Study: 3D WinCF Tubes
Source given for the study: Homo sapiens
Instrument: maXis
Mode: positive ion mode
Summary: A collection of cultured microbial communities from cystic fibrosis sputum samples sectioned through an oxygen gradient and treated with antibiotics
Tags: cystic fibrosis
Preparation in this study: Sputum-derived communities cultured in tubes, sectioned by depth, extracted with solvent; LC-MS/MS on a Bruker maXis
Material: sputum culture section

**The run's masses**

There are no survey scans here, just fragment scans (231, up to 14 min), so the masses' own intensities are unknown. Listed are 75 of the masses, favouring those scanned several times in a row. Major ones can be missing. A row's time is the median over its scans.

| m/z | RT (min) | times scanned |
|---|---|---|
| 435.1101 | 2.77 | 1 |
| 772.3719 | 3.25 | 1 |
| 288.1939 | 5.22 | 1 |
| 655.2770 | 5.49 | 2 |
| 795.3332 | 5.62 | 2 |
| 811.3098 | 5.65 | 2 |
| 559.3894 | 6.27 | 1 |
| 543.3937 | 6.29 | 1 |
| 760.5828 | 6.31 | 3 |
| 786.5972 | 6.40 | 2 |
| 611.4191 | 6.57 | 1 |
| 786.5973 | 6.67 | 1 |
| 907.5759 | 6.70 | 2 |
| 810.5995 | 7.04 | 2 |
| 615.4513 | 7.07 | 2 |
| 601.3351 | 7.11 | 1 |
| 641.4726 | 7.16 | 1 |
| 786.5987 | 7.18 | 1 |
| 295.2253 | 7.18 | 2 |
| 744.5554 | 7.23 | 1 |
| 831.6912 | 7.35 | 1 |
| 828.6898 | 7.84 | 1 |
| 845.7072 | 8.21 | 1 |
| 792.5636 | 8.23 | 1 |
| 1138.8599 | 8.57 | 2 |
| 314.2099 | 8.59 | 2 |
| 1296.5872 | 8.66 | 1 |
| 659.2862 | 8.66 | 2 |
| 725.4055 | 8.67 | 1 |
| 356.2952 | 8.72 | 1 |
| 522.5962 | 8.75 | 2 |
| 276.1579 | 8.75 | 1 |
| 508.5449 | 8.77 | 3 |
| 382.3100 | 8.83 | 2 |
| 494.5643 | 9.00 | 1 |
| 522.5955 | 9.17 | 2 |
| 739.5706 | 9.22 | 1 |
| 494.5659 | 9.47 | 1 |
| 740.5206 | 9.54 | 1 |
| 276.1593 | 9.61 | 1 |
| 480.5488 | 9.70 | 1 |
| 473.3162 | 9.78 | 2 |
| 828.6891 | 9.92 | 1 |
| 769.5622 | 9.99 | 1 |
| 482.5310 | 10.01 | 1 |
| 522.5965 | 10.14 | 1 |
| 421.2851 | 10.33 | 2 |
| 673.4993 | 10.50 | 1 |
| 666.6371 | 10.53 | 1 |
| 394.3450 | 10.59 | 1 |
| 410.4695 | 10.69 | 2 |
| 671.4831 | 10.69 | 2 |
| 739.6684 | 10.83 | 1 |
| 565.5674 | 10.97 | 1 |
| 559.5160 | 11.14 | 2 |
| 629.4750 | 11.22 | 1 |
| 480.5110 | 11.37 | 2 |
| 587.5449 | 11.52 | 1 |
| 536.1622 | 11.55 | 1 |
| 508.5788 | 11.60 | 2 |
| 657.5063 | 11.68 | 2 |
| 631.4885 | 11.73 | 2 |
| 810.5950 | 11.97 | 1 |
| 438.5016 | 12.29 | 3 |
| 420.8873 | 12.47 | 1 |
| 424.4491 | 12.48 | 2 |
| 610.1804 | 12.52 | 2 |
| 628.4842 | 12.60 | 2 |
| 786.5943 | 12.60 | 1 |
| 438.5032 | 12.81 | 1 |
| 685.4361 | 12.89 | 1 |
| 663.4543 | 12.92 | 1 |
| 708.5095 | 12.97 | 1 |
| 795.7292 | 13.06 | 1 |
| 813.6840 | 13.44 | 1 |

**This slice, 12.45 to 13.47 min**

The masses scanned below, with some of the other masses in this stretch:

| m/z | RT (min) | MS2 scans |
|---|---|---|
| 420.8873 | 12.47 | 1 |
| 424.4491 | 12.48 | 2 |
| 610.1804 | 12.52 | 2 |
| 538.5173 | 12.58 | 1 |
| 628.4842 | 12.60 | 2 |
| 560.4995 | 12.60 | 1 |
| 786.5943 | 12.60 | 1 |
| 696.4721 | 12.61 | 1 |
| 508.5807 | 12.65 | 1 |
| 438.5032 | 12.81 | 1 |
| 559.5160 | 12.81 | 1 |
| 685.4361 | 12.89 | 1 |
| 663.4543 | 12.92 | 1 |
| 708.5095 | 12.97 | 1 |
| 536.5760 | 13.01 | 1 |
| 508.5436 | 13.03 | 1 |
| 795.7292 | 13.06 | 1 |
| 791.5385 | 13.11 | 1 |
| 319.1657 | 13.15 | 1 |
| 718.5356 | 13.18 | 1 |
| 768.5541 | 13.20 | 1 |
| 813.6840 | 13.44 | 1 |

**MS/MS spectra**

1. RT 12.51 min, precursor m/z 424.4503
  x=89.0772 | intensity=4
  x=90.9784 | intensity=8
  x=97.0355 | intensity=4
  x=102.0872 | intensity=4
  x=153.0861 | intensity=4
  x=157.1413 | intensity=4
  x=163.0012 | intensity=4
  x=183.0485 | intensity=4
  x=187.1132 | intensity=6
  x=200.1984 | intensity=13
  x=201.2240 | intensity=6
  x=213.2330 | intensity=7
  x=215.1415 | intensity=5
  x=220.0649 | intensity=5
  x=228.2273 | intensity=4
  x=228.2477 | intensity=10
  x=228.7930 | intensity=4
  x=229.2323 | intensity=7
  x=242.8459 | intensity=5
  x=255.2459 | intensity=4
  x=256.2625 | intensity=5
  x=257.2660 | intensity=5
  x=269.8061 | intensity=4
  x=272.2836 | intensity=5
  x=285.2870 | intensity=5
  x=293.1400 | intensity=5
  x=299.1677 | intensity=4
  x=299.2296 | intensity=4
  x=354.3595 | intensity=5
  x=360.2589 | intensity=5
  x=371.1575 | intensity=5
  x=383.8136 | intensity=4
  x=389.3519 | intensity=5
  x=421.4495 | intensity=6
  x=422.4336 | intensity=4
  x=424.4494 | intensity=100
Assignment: Tentative composition C28H58NO+. A better scan would help confirm this.

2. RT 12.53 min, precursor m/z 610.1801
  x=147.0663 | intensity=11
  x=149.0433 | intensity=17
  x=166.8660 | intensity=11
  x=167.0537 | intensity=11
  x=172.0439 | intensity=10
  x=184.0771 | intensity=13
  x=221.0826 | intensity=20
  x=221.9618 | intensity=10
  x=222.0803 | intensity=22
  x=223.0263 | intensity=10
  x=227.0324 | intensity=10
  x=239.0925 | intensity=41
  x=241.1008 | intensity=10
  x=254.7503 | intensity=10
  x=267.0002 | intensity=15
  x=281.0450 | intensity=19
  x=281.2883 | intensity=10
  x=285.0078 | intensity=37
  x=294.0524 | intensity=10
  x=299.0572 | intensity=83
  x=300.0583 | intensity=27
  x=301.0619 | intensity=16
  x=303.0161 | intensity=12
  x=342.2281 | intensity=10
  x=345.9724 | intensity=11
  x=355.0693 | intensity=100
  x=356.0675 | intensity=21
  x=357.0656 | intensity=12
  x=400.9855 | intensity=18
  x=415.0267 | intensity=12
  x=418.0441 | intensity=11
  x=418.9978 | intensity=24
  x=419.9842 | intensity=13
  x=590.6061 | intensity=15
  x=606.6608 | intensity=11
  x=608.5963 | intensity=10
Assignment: Likely siloxane background ion. A better scan would help confirm this. Estimated probability 0.92.

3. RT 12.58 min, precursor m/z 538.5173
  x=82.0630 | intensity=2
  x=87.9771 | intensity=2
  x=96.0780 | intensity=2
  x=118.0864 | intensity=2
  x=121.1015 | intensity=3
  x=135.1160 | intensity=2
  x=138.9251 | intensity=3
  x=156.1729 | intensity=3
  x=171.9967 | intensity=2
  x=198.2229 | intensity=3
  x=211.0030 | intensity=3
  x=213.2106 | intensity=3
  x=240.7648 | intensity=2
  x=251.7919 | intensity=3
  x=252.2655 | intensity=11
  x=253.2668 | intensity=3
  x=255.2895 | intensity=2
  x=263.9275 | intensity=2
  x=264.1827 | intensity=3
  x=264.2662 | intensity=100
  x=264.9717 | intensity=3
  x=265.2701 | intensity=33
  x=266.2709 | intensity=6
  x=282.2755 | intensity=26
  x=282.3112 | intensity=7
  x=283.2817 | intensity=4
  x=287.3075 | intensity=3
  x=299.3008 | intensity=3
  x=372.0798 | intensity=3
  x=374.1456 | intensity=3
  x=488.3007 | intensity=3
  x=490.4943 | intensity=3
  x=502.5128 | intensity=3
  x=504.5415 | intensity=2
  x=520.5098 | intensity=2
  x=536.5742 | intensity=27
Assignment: Fragments are those of a ceramide. Mass fits Cer 18:1;O2/16:0, C34H67NO3, as [M+H]+.
Peak assignments: m/z 264.2662 C18H34N+; m/z 252.2655 C17H34N+

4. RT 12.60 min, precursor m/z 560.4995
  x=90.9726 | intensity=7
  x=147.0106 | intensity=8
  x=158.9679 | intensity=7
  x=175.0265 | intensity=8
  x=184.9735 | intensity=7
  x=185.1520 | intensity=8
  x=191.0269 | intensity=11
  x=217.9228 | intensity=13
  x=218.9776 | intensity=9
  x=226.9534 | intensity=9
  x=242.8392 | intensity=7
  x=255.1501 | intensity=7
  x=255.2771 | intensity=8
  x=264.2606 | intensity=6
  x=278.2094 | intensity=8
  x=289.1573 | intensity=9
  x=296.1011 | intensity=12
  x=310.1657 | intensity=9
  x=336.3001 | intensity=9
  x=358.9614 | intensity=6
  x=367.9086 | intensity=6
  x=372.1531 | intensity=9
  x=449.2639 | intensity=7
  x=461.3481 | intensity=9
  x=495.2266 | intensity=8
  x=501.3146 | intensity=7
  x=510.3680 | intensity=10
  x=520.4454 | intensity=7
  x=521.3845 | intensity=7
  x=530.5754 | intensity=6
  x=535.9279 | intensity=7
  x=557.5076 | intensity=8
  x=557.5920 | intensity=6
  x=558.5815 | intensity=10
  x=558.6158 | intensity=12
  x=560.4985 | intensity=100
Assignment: Elutes with scan 3, and the two masses fit one molecule, C34H67NO3, as [M+H]+ there and [M+Na]+ here. The ion is then C34H67NNaO3+.

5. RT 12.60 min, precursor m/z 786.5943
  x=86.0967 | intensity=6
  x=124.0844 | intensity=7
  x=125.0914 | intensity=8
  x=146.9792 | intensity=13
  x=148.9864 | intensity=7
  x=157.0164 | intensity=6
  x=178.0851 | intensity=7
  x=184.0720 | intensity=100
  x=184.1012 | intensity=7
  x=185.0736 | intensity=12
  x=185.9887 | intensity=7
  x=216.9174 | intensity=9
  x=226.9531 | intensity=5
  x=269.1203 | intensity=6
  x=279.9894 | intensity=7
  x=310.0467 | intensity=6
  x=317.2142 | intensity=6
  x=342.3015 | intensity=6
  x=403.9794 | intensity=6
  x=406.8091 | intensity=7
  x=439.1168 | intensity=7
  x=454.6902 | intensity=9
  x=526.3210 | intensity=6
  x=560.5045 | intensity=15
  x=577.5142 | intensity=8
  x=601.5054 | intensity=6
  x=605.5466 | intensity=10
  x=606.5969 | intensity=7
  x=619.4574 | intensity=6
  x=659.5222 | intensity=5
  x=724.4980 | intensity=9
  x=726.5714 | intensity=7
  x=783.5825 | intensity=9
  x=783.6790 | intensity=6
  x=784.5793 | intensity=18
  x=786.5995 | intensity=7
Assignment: Tentative composition C44H85NO8P+. Estimated probability 0.56.
Peak assignments: m/z 786.5995 precursor; m/z 726.5714 C42H81NO6P+ (C2H4O2 lost); m/z 606.5969 C43H76N+; m/z 605.5466 C39H73O4+ (C5H12NO4P lost); m/z 577.5142 C37H69O4+; m/z 560.5045 C36H66NO3+; m/z 342.3015 C20H40NO3+; m/z 178.0851 C10H12NO2+; m/z 86.0967 C5H12N+

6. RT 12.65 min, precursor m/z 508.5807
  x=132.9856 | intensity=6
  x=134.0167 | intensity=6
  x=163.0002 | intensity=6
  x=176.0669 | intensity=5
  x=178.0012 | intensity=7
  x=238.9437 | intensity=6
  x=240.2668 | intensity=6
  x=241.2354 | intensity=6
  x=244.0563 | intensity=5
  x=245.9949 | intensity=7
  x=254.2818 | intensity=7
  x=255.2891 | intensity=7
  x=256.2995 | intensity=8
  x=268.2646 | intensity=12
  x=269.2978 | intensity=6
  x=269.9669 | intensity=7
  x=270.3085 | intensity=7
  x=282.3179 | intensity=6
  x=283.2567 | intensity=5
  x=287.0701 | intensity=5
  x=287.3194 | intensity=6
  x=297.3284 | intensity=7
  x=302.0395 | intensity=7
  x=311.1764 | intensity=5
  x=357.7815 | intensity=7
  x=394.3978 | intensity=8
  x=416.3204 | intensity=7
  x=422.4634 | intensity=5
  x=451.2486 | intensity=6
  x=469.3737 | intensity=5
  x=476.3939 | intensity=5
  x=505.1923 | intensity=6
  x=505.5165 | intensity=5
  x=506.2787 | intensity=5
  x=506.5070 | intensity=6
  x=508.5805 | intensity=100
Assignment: Tentative composition C35H74N+. A better scan would help confirm this.

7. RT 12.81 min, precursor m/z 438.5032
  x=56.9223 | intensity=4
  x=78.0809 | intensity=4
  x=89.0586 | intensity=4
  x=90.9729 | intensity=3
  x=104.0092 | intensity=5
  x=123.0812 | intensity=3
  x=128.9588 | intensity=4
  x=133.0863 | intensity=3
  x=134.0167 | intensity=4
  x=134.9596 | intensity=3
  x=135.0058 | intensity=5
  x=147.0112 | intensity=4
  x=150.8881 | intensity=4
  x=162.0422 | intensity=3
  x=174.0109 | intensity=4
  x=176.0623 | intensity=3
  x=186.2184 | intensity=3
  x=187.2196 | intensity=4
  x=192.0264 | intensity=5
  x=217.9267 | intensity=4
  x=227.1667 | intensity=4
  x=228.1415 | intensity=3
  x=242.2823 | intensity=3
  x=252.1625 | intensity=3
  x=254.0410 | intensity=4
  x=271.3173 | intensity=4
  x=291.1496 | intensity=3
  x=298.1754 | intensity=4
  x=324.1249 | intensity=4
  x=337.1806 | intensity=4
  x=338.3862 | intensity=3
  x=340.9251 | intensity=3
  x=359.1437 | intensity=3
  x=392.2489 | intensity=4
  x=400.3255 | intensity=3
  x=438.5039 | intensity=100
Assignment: Tentative composition C30H64N+. A better scan would help confirm this.

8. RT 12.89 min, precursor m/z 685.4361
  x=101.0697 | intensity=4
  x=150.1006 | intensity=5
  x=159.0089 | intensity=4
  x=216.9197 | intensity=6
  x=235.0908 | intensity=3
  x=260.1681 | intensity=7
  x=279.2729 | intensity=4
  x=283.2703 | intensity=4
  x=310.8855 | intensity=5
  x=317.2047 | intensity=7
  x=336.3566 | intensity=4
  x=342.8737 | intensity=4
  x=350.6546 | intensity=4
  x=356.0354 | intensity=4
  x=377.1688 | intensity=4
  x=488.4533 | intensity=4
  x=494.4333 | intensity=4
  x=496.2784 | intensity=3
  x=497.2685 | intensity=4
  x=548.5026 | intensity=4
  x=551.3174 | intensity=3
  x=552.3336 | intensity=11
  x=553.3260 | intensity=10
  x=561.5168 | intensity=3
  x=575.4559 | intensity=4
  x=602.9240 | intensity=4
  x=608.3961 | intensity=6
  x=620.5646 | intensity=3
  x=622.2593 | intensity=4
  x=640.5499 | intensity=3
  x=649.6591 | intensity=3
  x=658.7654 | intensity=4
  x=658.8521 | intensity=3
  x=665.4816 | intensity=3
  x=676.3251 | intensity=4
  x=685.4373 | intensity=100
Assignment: Composition C42H63NaO4P+; not identified further. This ion alone may not settle the call.

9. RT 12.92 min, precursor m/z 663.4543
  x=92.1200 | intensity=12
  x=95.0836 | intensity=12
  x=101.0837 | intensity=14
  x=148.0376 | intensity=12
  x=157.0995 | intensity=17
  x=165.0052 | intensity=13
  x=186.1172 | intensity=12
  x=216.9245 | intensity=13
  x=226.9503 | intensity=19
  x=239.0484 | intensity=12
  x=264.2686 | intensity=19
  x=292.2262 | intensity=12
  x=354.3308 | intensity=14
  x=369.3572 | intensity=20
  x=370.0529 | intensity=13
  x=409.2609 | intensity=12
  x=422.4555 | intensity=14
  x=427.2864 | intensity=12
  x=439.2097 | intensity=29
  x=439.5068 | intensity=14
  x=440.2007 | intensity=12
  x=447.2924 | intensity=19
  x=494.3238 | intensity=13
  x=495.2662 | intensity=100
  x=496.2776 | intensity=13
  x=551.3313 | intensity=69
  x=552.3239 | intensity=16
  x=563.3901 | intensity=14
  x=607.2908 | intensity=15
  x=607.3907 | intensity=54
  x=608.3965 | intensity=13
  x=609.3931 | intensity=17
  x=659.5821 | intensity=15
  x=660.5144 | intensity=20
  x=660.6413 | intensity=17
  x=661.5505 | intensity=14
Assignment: [M+H]+ of C42H63O4P; a weak lead is Tris(2,4-di-tert-butylphenyl)phosphate, CC(C)(C)c1ccc(OP(=O)(Oc2ccc(C(C)(C)C)cc2C(C)(C)C)Oc2ccc(C(C)(C)C)cc2C(C)(C)C)c(C(C)(C)C)c1 or something close to it.

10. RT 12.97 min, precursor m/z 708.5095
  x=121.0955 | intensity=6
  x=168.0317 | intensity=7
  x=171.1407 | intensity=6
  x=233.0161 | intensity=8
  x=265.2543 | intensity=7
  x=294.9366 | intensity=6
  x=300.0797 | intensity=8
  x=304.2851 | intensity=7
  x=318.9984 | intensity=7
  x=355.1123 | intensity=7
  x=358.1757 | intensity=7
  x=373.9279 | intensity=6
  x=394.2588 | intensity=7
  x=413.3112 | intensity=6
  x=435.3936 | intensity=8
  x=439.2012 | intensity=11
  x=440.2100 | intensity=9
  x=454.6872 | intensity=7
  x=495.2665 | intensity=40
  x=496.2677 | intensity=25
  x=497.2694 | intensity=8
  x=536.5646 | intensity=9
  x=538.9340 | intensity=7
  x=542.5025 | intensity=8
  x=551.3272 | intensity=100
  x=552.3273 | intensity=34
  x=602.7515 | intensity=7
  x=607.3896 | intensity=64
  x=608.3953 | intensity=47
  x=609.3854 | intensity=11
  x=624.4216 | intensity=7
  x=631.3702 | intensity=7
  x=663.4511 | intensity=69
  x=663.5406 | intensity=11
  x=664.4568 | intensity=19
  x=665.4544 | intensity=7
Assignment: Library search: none. No confident formula. Mass differences fit C2H7N to 663.4511. Low-mass fragments fit 121.0955 C4H13N2O2+.

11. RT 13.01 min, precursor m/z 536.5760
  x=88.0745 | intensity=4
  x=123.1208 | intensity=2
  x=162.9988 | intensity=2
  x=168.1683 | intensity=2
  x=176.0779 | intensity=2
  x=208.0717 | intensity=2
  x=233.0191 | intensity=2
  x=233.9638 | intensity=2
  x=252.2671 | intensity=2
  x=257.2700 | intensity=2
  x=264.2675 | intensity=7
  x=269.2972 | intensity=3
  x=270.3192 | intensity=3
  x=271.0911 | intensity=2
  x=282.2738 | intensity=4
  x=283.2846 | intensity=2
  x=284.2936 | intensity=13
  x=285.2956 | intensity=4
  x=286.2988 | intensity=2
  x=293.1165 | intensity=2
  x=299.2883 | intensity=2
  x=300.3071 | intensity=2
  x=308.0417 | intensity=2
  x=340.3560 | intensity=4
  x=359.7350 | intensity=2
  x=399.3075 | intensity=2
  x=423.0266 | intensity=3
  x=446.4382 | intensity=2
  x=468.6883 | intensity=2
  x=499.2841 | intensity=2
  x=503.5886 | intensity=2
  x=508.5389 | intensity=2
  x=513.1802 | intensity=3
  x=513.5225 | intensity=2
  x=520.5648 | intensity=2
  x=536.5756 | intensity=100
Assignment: Tentative composition C36H74NO+.

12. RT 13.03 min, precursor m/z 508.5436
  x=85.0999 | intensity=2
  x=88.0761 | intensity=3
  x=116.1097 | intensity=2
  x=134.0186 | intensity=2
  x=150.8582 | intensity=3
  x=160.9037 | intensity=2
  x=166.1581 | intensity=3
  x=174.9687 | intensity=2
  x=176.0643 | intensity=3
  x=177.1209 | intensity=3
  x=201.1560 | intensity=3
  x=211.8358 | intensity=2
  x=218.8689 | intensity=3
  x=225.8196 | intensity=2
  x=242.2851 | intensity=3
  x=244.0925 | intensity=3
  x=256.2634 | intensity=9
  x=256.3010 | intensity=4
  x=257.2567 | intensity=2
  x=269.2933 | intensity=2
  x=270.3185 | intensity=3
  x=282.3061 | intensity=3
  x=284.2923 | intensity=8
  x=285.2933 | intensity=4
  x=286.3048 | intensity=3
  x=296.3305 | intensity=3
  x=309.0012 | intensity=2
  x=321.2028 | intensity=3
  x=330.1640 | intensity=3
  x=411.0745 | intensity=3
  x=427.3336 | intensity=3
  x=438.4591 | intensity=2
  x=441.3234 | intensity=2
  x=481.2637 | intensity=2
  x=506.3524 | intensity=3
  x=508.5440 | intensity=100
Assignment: Tentative composition C34H70NO+.

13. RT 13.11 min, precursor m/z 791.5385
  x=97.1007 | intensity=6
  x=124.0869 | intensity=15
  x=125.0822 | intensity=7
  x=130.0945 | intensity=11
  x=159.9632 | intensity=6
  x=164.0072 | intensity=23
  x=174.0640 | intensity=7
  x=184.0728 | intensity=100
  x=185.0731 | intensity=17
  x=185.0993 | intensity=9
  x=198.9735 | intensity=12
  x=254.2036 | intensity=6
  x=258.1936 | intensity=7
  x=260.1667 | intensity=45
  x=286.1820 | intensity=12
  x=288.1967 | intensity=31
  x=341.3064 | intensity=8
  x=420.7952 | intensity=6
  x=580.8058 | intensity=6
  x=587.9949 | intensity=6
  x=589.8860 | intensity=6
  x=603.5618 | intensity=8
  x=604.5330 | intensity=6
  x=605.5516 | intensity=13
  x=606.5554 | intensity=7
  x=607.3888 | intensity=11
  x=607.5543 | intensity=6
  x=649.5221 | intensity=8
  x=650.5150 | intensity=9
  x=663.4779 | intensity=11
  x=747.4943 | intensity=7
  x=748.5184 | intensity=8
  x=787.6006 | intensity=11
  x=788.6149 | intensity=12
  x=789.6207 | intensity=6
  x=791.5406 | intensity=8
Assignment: Tentative composition C45H77NO8P+. The selected precursor is its M+1 isotope peak. Estimated probability 0.62.

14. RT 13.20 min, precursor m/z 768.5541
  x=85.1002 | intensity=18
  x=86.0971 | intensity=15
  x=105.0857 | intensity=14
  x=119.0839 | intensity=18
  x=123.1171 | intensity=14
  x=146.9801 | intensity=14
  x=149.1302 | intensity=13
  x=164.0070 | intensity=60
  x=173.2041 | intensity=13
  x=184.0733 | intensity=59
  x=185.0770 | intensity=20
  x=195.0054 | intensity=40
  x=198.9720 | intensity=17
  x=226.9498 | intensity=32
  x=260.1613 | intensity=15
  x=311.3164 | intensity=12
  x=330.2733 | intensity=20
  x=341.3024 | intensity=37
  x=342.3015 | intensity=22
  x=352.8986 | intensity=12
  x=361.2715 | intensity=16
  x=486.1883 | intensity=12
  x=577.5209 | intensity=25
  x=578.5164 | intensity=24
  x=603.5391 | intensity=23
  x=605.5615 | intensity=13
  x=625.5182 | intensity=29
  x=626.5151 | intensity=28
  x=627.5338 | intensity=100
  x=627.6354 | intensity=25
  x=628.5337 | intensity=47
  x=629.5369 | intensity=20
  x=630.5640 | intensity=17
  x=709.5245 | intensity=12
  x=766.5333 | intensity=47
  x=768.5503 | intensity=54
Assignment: Tentative composition C43H79NO8P+. Estimated probability 0.75. Class: Glycerophospholipids.
Peak assignments: m/z 768.5503 precursor; m/z 627.5338 C41H71O4+ (C2H8NO4P lost); m/z 361.2715 C23H37O3+; m/z 342.3015 C20H40NO3+; m/z 341.3024 C21H41O3+; m/z 123.1171 C9H15+; m/z 119.0839 C9H11+; m/z 86.0971 C5H12N+; m/z 85.1002 C6H13+

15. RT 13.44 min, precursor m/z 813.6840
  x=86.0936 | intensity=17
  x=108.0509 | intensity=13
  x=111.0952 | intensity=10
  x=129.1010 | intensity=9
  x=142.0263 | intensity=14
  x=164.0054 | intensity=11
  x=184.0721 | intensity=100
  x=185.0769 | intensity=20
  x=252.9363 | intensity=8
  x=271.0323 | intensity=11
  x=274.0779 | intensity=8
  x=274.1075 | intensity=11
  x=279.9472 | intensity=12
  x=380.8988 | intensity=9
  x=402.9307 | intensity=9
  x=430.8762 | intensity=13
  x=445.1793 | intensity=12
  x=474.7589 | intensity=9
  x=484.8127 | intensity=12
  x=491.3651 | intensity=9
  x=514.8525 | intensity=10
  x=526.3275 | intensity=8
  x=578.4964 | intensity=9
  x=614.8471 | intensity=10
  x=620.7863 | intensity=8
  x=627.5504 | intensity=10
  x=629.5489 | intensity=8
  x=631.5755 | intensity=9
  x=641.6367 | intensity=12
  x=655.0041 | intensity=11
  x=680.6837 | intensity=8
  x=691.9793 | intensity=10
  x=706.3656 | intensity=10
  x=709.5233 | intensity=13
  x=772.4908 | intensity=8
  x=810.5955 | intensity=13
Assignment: SM 42:2;O2, C47H93N2O6P, [M+H]+; sphingomyelin by its class-specific fragments. Only the total of carbons and double bonds is known.
Peak assignments: m/z 142.0263 C2H9NO4P+; m/z 129.1010 C6H13N2O+

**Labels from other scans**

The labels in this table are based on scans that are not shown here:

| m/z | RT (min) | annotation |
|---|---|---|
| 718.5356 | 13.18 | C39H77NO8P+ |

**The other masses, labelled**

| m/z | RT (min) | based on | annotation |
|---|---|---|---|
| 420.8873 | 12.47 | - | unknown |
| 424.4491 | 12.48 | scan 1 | tentatively C28H58NO+ |
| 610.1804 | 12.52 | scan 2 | probably a siloxane background ion |
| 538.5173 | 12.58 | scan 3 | Cer 18:1;O2/16:0, C34H67NO3 [M+H]+ |
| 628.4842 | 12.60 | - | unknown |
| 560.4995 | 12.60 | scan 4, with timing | probably [M+Na]+ of the molecule that gives 538.5173 (Cer 18:1;O2/16:0) |
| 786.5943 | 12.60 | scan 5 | tentatively C44H85NO8P+ |
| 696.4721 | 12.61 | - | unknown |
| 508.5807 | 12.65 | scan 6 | tentatively C35H74N+ |
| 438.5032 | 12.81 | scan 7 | tentatively C30H64N+ |
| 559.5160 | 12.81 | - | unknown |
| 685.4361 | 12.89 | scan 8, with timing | probably [M+Na]+ of the molecule that gives 663.4543 (tentatively Tris(2,4-di-tert-butylphenyl)phosphate or an isomer), usually a lab contaminant |
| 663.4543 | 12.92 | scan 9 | tentatively Tris(2,4-di-tert-butylphenyl)phosphate or an isomer, C42H63O4P [M+H]+, usually a lab contaminant |
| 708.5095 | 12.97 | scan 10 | unknown |
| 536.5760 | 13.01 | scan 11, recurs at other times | tentatively C36H74NO+ (perhaps background, or a peak's tail) |
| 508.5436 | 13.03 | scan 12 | tentatively C34H70NO+ |
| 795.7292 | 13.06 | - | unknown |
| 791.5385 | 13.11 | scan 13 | perhaps an isotope peak of C45H77NO8P+ |
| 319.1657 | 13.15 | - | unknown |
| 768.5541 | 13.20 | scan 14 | tentatively C43H79NO8P+ |
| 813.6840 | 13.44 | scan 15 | SM 42:2;O2, C47H93N2O6P [M+H]+ |

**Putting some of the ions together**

- At 12.58 min, 2 masses probably come from one molecule, Cer 18:1;O2/16:0 (C34H67NO3): 538.5173 [M+H]+ and 560.4995 [M+Na]+.
- At 12.92 min, 2 masses probably come from one molecule, tentatively Tris(2,4-di-tert-butylphenyl)phosphate or an isomer (C42H63O4P), usually a lab contaminant: 663.4543 [M+H]+ and 685.4361 [M+Na]+.